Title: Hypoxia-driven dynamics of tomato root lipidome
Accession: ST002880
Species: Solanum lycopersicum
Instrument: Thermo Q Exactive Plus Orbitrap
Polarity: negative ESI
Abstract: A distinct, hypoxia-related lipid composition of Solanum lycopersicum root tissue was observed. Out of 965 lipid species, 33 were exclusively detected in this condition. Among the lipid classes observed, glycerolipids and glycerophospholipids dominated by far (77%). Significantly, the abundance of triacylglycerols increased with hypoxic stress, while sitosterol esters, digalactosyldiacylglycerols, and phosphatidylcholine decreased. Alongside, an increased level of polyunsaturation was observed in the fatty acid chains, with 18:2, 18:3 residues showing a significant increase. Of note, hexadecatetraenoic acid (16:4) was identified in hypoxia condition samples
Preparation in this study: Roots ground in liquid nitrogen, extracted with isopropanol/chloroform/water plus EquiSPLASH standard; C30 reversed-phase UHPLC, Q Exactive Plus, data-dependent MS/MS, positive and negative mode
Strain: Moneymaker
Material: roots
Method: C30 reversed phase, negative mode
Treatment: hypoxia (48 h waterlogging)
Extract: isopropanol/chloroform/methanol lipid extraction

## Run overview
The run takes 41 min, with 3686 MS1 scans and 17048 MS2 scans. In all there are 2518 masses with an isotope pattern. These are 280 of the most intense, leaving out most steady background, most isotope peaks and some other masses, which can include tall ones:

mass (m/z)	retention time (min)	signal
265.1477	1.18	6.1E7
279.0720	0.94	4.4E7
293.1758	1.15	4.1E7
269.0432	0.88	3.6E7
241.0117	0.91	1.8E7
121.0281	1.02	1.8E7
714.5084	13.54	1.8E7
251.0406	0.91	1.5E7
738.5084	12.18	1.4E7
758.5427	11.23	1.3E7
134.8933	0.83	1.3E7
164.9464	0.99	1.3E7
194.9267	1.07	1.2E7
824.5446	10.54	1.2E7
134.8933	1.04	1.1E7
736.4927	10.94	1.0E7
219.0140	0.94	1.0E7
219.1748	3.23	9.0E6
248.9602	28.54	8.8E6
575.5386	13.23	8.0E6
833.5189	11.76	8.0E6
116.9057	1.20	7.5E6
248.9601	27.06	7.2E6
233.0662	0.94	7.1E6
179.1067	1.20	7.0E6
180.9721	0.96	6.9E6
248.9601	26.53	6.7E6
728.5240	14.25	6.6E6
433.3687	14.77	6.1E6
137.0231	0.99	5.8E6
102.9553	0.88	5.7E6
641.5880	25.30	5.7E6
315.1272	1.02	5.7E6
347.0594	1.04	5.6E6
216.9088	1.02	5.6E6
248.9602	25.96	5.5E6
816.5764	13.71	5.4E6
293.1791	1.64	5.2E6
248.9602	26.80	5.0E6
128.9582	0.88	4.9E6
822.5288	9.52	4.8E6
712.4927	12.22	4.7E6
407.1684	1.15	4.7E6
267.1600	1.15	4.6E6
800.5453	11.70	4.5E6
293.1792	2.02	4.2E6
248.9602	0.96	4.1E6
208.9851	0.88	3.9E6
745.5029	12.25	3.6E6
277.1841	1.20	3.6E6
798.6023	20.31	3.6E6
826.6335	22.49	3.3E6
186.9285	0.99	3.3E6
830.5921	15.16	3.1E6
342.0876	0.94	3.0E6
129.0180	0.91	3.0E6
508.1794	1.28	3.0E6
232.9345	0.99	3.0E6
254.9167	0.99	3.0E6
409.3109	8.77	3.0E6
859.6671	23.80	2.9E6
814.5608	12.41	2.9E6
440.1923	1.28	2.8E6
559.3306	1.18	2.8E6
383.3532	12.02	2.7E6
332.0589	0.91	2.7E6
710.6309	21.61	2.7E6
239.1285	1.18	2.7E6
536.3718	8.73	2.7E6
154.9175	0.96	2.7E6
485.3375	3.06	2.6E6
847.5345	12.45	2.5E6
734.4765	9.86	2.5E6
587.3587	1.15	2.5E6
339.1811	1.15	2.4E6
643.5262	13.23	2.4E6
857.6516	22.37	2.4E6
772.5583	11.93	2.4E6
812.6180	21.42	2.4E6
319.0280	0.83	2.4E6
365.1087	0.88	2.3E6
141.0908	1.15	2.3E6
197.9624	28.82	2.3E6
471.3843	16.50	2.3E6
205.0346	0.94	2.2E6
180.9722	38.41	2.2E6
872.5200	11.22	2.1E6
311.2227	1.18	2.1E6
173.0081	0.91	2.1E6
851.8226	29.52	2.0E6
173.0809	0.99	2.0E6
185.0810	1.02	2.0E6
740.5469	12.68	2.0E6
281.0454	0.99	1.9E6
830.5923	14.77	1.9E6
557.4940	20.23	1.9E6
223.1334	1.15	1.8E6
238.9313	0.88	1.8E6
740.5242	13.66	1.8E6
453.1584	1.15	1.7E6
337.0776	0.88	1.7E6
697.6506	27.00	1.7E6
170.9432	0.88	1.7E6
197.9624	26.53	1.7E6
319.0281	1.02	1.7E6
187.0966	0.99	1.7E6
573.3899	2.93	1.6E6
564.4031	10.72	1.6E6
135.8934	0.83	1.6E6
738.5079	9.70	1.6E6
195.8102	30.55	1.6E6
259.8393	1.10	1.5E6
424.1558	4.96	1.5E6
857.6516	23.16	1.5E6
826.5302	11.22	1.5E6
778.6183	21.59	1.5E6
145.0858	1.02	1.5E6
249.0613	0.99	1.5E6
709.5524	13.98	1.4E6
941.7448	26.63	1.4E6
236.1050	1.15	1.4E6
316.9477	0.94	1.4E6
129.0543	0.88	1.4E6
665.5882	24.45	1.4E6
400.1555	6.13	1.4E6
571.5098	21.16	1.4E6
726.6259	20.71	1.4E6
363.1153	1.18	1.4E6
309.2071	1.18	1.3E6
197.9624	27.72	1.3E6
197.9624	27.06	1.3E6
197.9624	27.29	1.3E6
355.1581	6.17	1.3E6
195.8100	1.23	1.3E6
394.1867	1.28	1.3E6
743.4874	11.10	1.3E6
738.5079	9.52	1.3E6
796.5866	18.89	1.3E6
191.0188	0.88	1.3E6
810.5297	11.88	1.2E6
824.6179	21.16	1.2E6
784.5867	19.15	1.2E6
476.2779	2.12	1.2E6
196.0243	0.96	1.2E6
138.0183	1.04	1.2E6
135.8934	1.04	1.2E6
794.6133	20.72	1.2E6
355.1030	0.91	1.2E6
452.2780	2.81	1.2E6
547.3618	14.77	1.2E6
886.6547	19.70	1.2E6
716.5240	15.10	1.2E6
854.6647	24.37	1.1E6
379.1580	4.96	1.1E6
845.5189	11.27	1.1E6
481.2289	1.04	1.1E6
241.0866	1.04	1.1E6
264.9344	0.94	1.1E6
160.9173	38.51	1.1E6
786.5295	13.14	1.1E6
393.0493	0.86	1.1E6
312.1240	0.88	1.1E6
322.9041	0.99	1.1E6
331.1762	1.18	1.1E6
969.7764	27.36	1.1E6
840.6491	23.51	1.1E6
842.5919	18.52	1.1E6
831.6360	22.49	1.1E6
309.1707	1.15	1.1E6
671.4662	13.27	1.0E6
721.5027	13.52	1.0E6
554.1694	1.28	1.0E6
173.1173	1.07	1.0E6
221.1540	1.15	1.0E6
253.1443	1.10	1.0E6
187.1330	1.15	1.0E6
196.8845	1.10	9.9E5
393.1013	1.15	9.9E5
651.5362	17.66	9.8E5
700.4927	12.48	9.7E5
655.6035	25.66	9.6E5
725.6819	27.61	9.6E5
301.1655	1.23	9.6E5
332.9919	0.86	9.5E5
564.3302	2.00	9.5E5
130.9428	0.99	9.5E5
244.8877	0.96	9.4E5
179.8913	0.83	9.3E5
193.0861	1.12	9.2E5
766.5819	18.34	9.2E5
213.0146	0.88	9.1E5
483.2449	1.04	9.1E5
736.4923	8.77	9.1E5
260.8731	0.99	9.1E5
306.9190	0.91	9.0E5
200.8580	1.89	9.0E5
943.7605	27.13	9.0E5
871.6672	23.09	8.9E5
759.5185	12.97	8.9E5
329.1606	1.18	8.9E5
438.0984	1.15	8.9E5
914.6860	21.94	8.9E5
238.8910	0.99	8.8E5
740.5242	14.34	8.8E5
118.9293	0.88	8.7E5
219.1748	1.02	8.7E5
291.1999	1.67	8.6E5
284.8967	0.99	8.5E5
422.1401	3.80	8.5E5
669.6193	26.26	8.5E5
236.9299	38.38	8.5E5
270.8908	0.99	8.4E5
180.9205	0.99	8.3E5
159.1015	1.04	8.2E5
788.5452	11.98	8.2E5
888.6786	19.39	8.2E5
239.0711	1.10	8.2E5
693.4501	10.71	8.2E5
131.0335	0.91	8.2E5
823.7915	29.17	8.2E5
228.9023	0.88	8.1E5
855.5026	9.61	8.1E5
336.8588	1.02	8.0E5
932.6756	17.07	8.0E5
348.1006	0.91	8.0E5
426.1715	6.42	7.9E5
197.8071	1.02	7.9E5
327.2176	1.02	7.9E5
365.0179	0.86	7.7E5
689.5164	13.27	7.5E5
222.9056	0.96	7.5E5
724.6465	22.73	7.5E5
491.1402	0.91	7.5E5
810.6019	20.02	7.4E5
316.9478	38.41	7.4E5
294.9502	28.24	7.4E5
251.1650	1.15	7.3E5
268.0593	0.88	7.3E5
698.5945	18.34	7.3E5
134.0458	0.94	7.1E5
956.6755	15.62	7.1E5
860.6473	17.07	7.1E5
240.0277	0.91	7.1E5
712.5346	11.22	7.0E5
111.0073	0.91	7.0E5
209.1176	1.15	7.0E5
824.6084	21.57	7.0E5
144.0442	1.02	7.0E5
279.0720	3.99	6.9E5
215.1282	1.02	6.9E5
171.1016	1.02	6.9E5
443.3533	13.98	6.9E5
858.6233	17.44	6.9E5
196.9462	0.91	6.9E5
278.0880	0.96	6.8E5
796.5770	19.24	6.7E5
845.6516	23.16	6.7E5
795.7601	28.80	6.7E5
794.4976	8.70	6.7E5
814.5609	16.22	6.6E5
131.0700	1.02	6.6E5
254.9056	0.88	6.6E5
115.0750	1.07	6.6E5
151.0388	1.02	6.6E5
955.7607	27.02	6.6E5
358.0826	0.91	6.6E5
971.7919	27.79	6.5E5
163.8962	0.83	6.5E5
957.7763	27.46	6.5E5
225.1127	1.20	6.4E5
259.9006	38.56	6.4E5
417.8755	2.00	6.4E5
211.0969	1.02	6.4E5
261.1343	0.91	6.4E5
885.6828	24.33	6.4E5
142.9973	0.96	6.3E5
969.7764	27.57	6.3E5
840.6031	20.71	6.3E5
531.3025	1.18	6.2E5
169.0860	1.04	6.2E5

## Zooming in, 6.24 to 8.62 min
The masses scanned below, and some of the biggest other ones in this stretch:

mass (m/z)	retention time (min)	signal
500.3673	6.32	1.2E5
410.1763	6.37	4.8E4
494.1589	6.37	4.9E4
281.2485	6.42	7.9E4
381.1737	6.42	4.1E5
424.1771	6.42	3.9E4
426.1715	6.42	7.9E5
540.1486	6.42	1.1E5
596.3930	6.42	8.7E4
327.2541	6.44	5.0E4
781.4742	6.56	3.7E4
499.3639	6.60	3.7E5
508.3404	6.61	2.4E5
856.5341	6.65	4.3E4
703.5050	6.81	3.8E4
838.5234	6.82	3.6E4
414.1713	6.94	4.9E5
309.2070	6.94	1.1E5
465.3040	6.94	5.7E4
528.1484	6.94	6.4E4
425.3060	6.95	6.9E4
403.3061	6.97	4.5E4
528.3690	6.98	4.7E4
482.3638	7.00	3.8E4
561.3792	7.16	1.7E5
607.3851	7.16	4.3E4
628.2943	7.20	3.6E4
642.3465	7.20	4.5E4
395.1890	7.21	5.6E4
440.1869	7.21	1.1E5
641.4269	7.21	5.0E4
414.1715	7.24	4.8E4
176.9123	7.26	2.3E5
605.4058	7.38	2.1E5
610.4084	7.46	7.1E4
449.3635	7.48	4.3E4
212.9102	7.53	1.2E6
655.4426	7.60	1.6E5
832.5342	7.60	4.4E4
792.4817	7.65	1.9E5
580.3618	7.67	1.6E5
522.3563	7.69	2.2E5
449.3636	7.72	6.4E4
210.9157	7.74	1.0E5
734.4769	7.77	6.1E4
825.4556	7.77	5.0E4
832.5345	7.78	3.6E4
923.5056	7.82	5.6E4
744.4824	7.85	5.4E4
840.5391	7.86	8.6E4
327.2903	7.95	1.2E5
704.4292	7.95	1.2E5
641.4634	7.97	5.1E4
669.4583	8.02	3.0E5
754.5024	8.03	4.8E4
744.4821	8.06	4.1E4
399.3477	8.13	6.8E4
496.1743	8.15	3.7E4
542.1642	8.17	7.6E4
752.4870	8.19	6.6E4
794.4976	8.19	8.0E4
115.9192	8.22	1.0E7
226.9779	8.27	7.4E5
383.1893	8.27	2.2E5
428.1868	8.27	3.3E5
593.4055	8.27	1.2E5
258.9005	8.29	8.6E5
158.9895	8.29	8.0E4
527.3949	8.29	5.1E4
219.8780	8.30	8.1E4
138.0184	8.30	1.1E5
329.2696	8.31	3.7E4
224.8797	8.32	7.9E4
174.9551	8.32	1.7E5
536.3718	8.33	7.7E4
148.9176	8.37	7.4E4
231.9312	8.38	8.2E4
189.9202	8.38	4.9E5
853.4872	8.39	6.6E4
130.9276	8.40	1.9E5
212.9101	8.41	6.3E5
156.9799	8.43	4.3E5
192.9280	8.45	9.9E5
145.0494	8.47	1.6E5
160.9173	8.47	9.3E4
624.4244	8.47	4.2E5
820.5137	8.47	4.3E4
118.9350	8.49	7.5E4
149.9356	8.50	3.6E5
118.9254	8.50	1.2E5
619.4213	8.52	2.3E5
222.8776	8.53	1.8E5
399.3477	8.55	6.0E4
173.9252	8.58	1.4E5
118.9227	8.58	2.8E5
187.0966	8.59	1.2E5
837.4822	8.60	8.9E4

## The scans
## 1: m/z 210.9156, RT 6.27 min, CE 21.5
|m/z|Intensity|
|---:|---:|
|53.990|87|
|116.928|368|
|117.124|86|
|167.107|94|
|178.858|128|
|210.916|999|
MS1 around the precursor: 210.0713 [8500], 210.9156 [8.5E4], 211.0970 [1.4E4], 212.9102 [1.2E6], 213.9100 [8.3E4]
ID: Likely inorganic or metal-containing ion. This scan alone may not settle the call. Confidence 0.78.

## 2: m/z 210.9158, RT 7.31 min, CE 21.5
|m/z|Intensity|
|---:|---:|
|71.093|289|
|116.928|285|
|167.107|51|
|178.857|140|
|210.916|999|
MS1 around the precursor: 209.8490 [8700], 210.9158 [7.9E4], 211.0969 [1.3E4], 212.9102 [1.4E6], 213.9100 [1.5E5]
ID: Likely inorganic or metal-containing ion. This scan alone may not settle the call. Confidence 0.78.

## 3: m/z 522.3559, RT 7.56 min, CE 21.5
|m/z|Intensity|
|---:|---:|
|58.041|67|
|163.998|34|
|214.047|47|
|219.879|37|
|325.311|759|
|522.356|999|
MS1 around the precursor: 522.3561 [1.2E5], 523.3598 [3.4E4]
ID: LPE 21:0, C26H54NO7P, [M-H]-; lysophosphatidylethanolamine by its class-specific fragments. Branching and the place of the chain on the backbone are not determined.
Assigned peaks:
  m/z 522.356 C26H53NO7P- (precursor)
  m/z 325.311 C21H41O2-

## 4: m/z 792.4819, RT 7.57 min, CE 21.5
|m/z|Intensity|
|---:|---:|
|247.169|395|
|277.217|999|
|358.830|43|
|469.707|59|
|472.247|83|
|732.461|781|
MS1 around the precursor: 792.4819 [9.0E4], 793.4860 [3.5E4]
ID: phosphatidylcholine; PC 16:4_18:3; C42H70NO8P; [M+HCOO]-. Double-bond positions are not determined.
Assigned peaks:
  m/z 732.461 C41H67NO8P- (loss of C2H4O2)
  m/z 472.247 C23H39NO7P-
  m/z 277.217 C18H29O2-
  m/z 247.169 C16H23O2-

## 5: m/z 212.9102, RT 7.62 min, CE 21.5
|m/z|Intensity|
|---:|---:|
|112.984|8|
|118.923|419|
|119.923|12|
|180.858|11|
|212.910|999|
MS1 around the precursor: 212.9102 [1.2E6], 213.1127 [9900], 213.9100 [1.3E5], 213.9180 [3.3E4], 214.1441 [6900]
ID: Likely inorganic or metal-containing ion. Confidence 0.80.

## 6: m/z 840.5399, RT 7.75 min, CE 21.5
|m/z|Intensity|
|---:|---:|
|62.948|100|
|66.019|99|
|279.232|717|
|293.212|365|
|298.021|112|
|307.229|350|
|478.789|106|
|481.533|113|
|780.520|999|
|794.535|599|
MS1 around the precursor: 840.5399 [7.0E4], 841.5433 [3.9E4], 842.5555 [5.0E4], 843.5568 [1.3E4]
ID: Ion formula C45H79NO11P-; adduct and structure open. Confidence 0.99.
Assigned peaks:
  m/z 794.535 C44H77NO9P- (loss of CH2O2)
  m/z 780.520 C43H75NO9P- (loss of C2H4O2)
  m/z 307.229 C19H31O3-
  m/z 293.212 C18H29O3-
  m/z 279.232 C18H31O2-

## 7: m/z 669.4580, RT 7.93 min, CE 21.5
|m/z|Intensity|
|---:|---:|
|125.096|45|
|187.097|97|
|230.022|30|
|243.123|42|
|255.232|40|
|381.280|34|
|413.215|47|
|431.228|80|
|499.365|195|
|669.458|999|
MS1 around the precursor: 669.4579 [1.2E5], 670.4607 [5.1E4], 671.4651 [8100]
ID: Ion formula C37H65O10-; adduct and structure open. Confidence 0.99.
Assigned peaks:
  m/z 669.458 C37H65O10- (precursor)
  m/z 499.365 C28H51O7-
  m/z 431.228 C21H35O9-
  m/z 255.232 C16H31O2-
  m/z 243.123 C12H19O5-
  m/z 187.097 C9H15O4-
  m/z 125.096 C8H13O-

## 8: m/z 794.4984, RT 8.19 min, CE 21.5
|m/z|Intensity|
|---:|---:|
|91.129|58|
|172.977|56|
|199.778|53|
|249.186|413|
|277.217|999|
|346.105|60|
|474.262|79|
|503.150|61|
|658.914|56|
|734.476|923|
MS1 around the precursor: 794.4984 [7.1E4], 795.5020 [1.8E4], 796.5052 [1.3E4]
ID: phosphatidylcholine; PC 16:3_18:3; C42H72NO8P; [M+HCOO]-. Double-bond positions are not determined.
Assigned peaks:
  m/z 734.476 C41H69NO8P- (loss of C2H4O2)
  m/z 474.262 C23H41NO7P-
  m/z 346.105 C14H21NO7P-
  m/z 277.217 C18H29O2-
  m/z 249.186 C16H25O2-

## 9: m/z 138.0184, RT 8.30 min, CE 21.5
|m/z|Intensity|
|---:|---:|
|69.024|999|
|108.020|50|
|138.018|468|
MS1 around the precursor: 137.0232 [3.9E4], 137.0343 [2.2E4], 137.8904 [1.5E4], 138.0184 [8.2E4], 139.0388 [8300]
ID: Likely inorganic or metal-containing ion. This scan alone may not settle the call. Confidence 0.78.

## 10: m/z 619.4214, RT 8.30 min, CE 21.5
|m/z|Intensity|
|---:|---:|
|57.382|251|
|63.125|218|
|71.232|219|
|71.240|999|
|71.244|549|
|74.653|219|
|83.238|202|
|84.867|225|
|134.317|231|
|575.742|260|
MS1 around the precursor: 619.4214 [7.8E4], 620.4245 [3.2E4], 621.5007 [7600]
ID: Ion formula probably C36H59O8-. This scan alone may not settle the call. Much of the strong signal is not assigned to this ion.

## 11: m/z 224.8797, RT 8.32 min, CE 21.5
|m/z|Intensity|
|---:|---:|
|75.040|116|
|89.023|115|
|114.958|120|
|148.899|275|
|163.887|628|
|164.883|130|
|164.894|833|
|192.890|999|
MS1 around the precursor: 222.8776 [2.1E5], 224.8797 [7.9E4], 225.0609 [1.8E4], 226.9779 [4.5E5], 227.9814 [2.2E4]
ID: Likely inorganic or metal-containing ion. Confidence 0.80.

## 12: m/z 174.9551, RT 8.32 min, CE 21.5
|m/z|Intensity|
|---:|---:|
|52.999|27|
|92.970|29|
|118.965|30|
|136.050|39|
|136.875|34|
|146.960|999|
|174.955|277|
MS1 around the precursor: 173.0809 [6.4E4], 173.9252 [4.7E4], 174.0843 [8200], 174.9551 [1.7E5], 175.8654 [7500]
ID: Likely inorganic or metal-containing ion. Confidence 0.65.

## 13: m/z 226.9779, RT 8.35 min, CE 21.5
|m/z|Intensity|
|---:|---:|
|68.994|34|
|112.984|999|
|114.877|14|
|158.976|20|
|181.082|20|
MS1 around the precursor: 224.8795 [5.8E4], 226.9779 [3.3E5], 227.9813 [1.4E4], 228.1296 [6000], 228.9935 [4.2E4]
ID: Likely inorganic or metal-containing ion. This scan alone may not settle the call. Confidence 0.78.

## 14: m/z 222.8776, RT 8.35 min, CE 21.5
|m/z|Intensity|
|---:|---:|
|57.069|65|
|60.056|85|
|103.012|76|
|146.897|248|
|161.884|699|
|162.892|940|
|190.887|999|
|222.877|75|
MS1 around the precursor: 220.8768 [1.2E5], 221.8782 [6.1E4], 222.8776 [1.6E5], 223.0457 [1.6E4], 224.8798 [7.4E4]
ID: Likely inorganic or metal-containing ion. Confidence 0.80.

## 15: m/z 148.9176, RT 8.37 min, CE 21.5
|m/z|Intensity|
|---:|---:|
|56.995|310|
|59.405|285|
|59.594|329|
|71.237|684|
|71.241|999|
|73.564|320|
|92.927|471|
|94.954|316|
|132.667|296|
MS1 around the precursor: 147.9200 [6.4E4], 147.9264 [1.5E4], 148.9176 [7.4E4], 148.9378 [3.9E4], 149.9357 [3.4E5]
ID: Likely inorganic or metal-containing ion. This scan alone may not settle the call. Confidence 0.78.

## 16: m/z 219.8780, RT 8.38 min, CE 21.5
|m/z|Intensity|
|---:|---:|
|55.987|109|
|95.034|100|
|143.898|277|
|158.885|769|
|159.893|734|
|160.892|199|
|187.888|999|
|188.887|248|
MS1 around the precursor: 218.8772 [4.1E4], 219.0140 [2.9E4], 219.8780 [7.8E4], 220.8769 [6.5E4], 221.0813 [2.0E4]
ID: Likely inorganic or metal-containing ion. Confidence 0.80.

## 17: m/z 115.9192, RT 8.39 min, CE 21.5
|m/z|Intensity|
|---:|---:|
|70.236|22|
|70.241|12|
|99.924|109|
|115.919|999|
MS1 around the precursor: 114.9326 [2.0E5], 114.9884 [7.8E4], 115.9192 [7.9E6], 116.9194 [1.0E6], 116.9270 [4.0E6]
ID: Likely inorganic or metal-containing ion. This scan alone may not settle the call. Confidence 0.78.

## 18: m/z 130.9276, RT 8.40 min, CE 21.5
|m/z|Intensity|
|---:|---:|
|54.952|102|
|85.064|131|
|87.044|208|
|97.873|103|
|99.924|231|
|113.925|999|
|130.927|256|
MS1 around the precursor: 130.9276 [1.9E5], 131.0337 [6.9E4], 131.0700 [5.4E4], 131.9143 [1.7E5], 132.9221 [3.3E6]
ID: Likely inorganic or metal-containing ion. Confidence 0.80.

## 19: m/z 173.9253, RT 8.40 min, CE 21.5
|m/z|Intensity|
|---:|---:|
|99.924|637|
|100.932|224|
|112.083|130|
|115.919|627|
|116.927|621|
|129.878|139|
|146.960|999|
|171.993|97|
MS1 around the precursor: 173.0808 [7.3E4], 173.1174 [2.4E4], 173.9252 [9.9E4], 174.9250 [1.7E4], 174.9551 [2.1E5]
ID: Likely inorganic or metal-containing ion. Confidence 0.80.

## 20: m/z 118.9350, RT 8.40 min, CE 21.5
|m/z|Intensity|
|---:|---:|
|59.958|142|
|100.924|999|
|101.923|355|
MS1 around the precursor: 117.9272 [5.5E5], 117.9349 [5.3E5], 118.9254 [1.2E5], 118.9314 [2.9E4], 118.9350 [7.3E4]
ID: Likely inorganic or metal-containing ion. This scan alone may not settle the call. Confidence 0.78. The spectrum may be mixed.

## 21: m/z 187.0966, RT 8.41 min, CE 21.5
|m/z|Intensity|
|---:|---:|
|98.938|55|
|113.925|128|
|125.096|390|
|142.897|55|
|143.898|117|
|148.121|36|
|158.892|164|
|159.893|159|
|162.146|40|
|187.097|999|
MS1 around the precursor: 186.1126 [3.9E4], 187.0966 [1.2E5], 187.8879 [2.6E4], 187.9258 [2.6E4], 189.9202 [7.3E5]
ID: Likely inorganic or metal-containing ion. This scan alone may not settle the call. Confidence 0.78.

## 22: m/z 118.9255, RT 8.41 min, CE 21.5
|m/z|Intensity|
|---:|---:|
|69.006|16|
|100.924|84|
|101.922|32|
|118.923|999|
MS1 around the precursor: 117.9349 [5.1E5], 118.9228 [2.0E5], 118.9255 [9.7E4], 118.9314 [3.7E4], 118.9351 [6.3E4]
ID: Likely inorganic or metal-containing ion. This scan alone may not settle the call. Confidence 0.78. The spectrum may be mixed.

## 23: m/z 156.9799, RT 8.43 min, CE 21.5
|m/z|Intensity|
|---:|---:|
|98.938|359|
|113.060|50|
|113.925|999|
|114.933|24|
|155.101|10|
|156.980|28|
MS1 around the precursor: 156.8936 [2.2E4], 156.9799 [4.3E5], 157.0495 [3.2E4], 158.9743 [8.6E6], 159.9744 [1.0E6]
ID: Likely inorganic or metal-containing ion. Confidence 0.80.

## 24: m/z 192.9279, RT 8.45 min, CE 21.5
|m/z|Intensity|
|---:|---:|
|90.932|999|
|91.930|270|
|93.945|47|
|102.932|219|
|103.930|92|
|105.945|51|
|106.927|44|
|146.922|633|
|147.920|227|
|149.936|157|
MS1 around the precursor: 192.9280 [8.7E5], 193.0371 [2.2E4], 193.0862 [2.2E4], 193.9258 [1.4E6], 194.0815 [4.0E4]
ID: Likely inorganic or metal-containing ion. Confidence 0.80.

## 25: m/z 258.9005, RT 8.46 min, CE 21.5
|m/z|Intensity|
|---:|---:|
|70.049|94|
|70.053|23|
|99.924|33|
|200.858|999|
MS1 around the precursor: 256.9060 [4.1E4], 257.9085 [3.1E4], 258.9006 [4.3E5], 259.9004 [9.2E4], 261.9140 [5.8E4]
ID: Likely inorganic or metal-containing ion. Confidence 0.65.

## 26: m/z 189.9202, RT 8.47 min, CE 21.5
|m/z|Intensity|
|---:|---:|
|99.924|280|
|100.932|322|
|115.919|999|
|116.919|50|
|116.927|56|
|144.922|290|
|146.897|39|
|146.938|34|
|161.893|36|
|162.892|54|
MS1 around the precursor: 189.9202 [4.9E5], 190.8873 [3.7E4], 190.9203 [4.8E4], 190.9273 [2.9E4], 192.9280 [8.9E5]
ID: Likely inorganic or metal-containing ion. Confidence 0.80.

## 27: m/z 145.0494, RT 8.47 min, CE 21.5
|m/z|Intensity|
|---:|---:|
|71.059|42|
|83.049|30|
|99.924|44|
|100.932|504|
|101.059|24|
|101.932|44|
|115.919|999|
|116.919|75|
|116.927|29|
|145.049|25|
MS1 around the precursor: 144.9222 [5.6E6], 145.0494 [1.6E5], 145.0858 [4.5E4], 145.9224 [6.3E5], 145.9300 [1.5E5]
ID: Likely inorganic or metal-containing ion. Confidence 0.80. The spectrum may be mixed.

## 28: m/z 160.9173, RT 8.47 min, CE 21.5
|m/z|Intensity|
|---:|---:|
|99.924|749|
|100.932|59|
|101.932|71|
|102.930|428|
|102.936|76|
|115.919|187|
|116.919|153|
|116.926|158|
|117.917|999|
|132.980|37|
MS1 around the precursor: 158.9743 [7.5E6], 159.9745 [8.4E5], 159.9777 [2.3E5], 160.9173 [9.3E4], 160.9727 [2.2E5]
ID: Likely inorganic or metal-containing ion. Confidence 0.80. The spectrum may be mixed.

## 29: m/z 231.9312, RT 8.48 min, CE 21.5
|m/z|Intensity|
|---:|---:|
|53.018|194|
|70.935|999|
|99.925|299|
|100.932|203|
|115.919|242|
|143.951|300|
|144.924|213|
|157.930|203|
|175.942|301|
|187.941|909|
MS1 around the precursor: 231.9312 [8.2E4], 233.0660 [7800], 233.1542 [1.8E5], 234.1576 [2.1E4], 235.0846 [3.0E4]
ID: Likely inorganic or metal-containing ion. Confidence 0.65.

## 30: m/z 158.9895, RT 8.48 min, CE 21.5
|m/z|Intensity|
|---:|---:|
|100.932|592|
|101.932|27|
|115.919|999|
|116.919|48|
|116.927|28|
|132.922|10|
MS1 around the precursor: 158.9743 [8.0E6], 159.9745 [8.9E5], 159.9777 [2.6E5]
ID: Likely inorganic or metal-containing ion. Confidence 0.80. The spectrum may be mixed.

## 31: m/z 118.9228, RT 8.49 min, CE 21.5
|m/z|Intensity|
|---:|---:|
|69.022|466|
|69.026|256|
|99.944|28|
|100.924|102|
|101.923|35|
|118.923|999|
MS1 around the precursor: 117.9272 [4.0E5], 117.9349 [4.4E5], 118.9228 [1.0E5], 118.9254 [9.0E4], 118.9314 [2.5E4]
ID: Likely inorganic or metal-containing ion. This scan alone may not settle the call. Confidence 0.78. The spectrum may be mixed.

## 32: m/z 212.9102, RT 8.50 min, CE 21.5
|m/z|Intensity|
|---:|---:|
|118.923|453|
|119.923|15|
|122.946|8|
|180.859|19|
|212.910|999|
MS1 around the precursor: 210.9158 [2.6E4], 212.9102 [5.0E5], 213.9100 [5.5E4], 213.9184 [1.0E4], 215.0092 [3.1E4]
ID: Likely inorganic or metal-containing ion. Confidence 0.80.

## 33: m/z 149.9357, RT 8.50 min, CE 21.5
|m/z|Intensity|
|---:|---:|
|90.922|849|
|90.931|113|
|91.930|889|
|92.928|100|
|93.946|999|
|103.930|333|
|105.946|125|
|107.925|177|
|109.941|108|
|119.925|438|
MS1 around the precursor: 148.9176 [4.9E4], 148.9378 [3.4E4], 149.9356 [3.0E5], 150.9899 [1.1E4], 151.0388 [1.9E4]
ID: Likely inorganic or metal-containing ion. Confidence 0.80.

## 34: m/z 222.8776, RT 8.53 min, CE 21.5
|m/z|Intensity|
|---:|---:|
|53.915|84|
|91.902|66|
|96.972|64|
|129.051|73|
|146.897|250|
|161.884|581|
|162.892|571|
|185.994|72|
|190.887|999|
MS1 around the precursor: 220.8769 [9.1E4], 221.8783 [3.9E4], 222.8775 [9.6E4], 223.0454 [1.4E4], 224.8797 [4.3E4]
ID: Likely inorganic or metal-containing ion. Confidence 0.80.

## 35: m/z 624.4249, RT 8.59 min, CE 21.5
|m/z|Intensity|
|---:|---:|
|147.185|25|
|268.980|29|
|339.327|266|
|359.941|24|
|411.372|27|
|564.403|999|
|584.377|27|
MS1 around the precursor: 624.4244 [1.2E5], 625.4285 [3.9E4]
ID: [M+HCOO]- of LPC 22:0, C30H62NO7P (rule-based lipid annotation). The spectrum gives chain length, not branching or attachment site.
Assigned peaks:
  m/z 564.403 C29H59NO7P- (loss of C2H4O2)
  m/z 339.327 C22H43O2-

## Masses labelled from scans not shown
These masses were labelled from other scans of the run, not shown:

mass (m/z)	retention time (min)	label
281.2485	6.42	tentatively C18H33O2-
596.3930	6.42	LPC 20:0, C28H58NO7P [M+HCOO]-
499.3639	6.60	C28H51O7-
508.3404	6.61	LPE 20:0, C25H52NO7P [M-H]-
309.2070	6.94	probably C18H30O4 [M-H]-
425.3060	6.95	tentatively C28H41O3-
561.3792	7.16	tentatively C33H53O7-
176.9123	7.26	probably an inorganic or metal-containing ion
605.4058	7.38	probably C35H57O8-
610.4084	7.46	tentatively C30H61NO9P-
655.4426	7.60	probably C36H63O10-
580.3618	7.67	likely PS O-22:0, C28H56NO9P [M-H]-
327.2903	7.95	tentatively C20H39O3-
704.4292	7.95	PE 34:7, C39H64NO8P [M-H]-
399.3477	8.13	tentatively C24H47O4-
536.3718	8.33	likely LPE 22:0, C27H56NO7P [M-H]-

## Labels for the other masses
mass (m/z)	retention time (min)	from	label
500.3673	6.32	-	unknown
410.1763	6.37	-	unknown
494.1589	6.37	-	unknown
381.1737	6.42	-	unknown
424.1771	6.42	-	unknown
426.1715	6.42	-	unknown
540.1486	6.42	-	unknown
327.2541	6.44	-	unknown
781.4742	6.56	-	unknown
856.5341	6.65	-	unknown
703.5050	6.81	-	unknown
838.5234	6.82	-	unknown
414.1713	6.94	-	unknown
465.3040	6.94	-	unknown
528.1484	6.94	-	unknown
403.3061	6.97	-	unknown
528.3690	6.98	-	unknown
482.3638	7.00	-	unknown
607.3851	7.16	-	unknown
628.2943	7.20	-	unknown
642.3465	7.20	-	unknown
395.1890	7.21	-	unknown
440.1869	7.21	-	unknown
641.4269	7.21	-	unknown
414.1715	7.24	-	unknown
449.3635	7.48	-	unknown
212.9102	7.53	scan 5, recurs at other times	probably an inorganic or metal-containing ion (perhaps background, or a peak's tail)
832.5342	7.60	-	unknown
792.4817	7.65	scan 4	PC 16:4_18:3, C42H70NO8P [M+HCOO]-
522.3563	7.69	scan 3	LPE 21:0, C26H54NO7P [M-H]-
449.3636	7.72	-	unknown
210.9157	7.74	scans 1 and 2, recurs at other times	probably an inorganic or metal-containing ion (perhaps background, or a peak's tail)
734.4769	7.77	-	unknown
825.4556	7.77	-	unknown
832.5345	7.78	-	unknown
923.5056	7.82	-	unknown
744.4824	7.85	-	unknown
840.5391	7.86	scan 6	C45H79NO11P-
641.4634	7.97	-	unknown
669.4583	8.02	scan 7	C37H65O10-
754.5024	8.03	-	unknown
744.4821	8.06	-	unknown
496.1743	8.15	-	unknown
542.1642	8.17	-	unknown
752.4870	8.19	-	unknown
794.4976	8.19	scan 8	PC 16:3_18:3, C42H72NO8P [M+HCOO]-
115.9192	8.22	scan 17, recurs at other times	probably an inorganic or metal-containing ion (perhaps background, or a peak's tail)
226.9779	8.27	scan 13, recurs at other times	probably an inorganic or metal-containing ion (perhaps background, or a peak's tail)
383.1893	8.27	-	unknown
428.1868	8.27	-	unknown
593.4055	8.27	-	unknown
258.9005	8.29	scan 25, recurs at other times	probably an inorganic or metal-containing ion (perhaps background, or a peak's tail)
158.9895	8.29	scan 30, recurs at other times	probably an inorganic or metal-containing ion (perhaps background, or a peak's tail)
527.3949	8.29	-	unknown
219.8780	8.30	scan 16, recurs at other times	probably an inorganic or metal-containing ion (perhaps background, or a peak's tail)
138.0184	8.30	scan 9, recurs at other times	probably an inorganic or metal-containing ion (perhaps background, or a peak's tail)
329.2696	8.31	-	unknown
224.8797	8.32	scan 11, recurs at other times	probably an inorganic or metal-containing ion (perhaps background, or a peak's tail)
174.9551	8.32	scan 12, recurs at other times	probably an inorganic or metal-containing ion (perhaps background, or a peak's tail)
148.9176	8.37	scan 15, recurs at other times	probably an inorganic or metal-containing ion (perhaps background, or a peak's tail)
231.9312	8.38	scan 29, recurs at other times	probably an inorganic or metal-containing ion (perhaps background, or a peak's tail)
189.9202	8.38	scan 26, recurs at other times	probably an inorganic or metal-containing ion (perhaps background, or a peak's tail)
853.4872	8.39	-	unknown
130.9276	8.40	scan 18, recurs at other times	probably an inorganic or metal-containing ion (perhaps background, or a peak's tail)
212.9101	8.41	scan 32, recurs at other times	probably an inorganic or metal-containing ion (perhaps background, or a peak's tail)
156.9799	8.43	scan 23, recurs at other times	probably an inorganic or metal-containing ion (perhaps background, or a peak's tail)
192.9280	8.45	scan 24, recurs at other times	probably an inorganic or metal-containing ion (perhaps background, or a peak's tail)
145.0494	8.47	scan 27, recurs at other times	probably an inorganic or metal-containing ion (perhaps background, or a peak's tail)
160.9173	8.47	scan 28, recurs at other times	probably an inorganic or metal-containing ion (perhaps background, or a peak's tail)
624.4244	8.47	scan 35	LPC 22:0, C30H62NO7P [M+HCOO]-
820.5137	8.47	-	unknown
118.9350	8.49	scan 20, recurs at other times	probably an inorganic or metal-containing ion (perhaps background, or a peak's tail)
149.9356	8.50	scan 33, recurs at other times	probably an inorganic or metal-containing ion (perhaps background, or a peak's tail)
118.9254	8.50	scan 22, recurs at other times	probably an inorganic or metal-containing ion (perhaps background, or a peak's tail)
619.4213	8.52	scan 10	tentatively C36H59O8- (the spectrum may be mixed)
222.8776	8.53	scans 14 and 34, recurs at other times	probably an inorganic or metal-containing ion (perhaps background, or a peak's tail)
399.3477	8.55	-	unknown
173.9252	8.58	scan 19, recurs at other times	probably an inorganic or metal-containing ion (perhaps background, or a peak's tail)
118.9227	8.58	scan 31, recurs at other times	probably an inorganic or metal-containing ion (perhaps background, or a peak's tail)
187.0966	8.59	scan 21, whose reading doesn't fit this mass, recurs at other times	unknown (perhaps background, or a peak's tail)
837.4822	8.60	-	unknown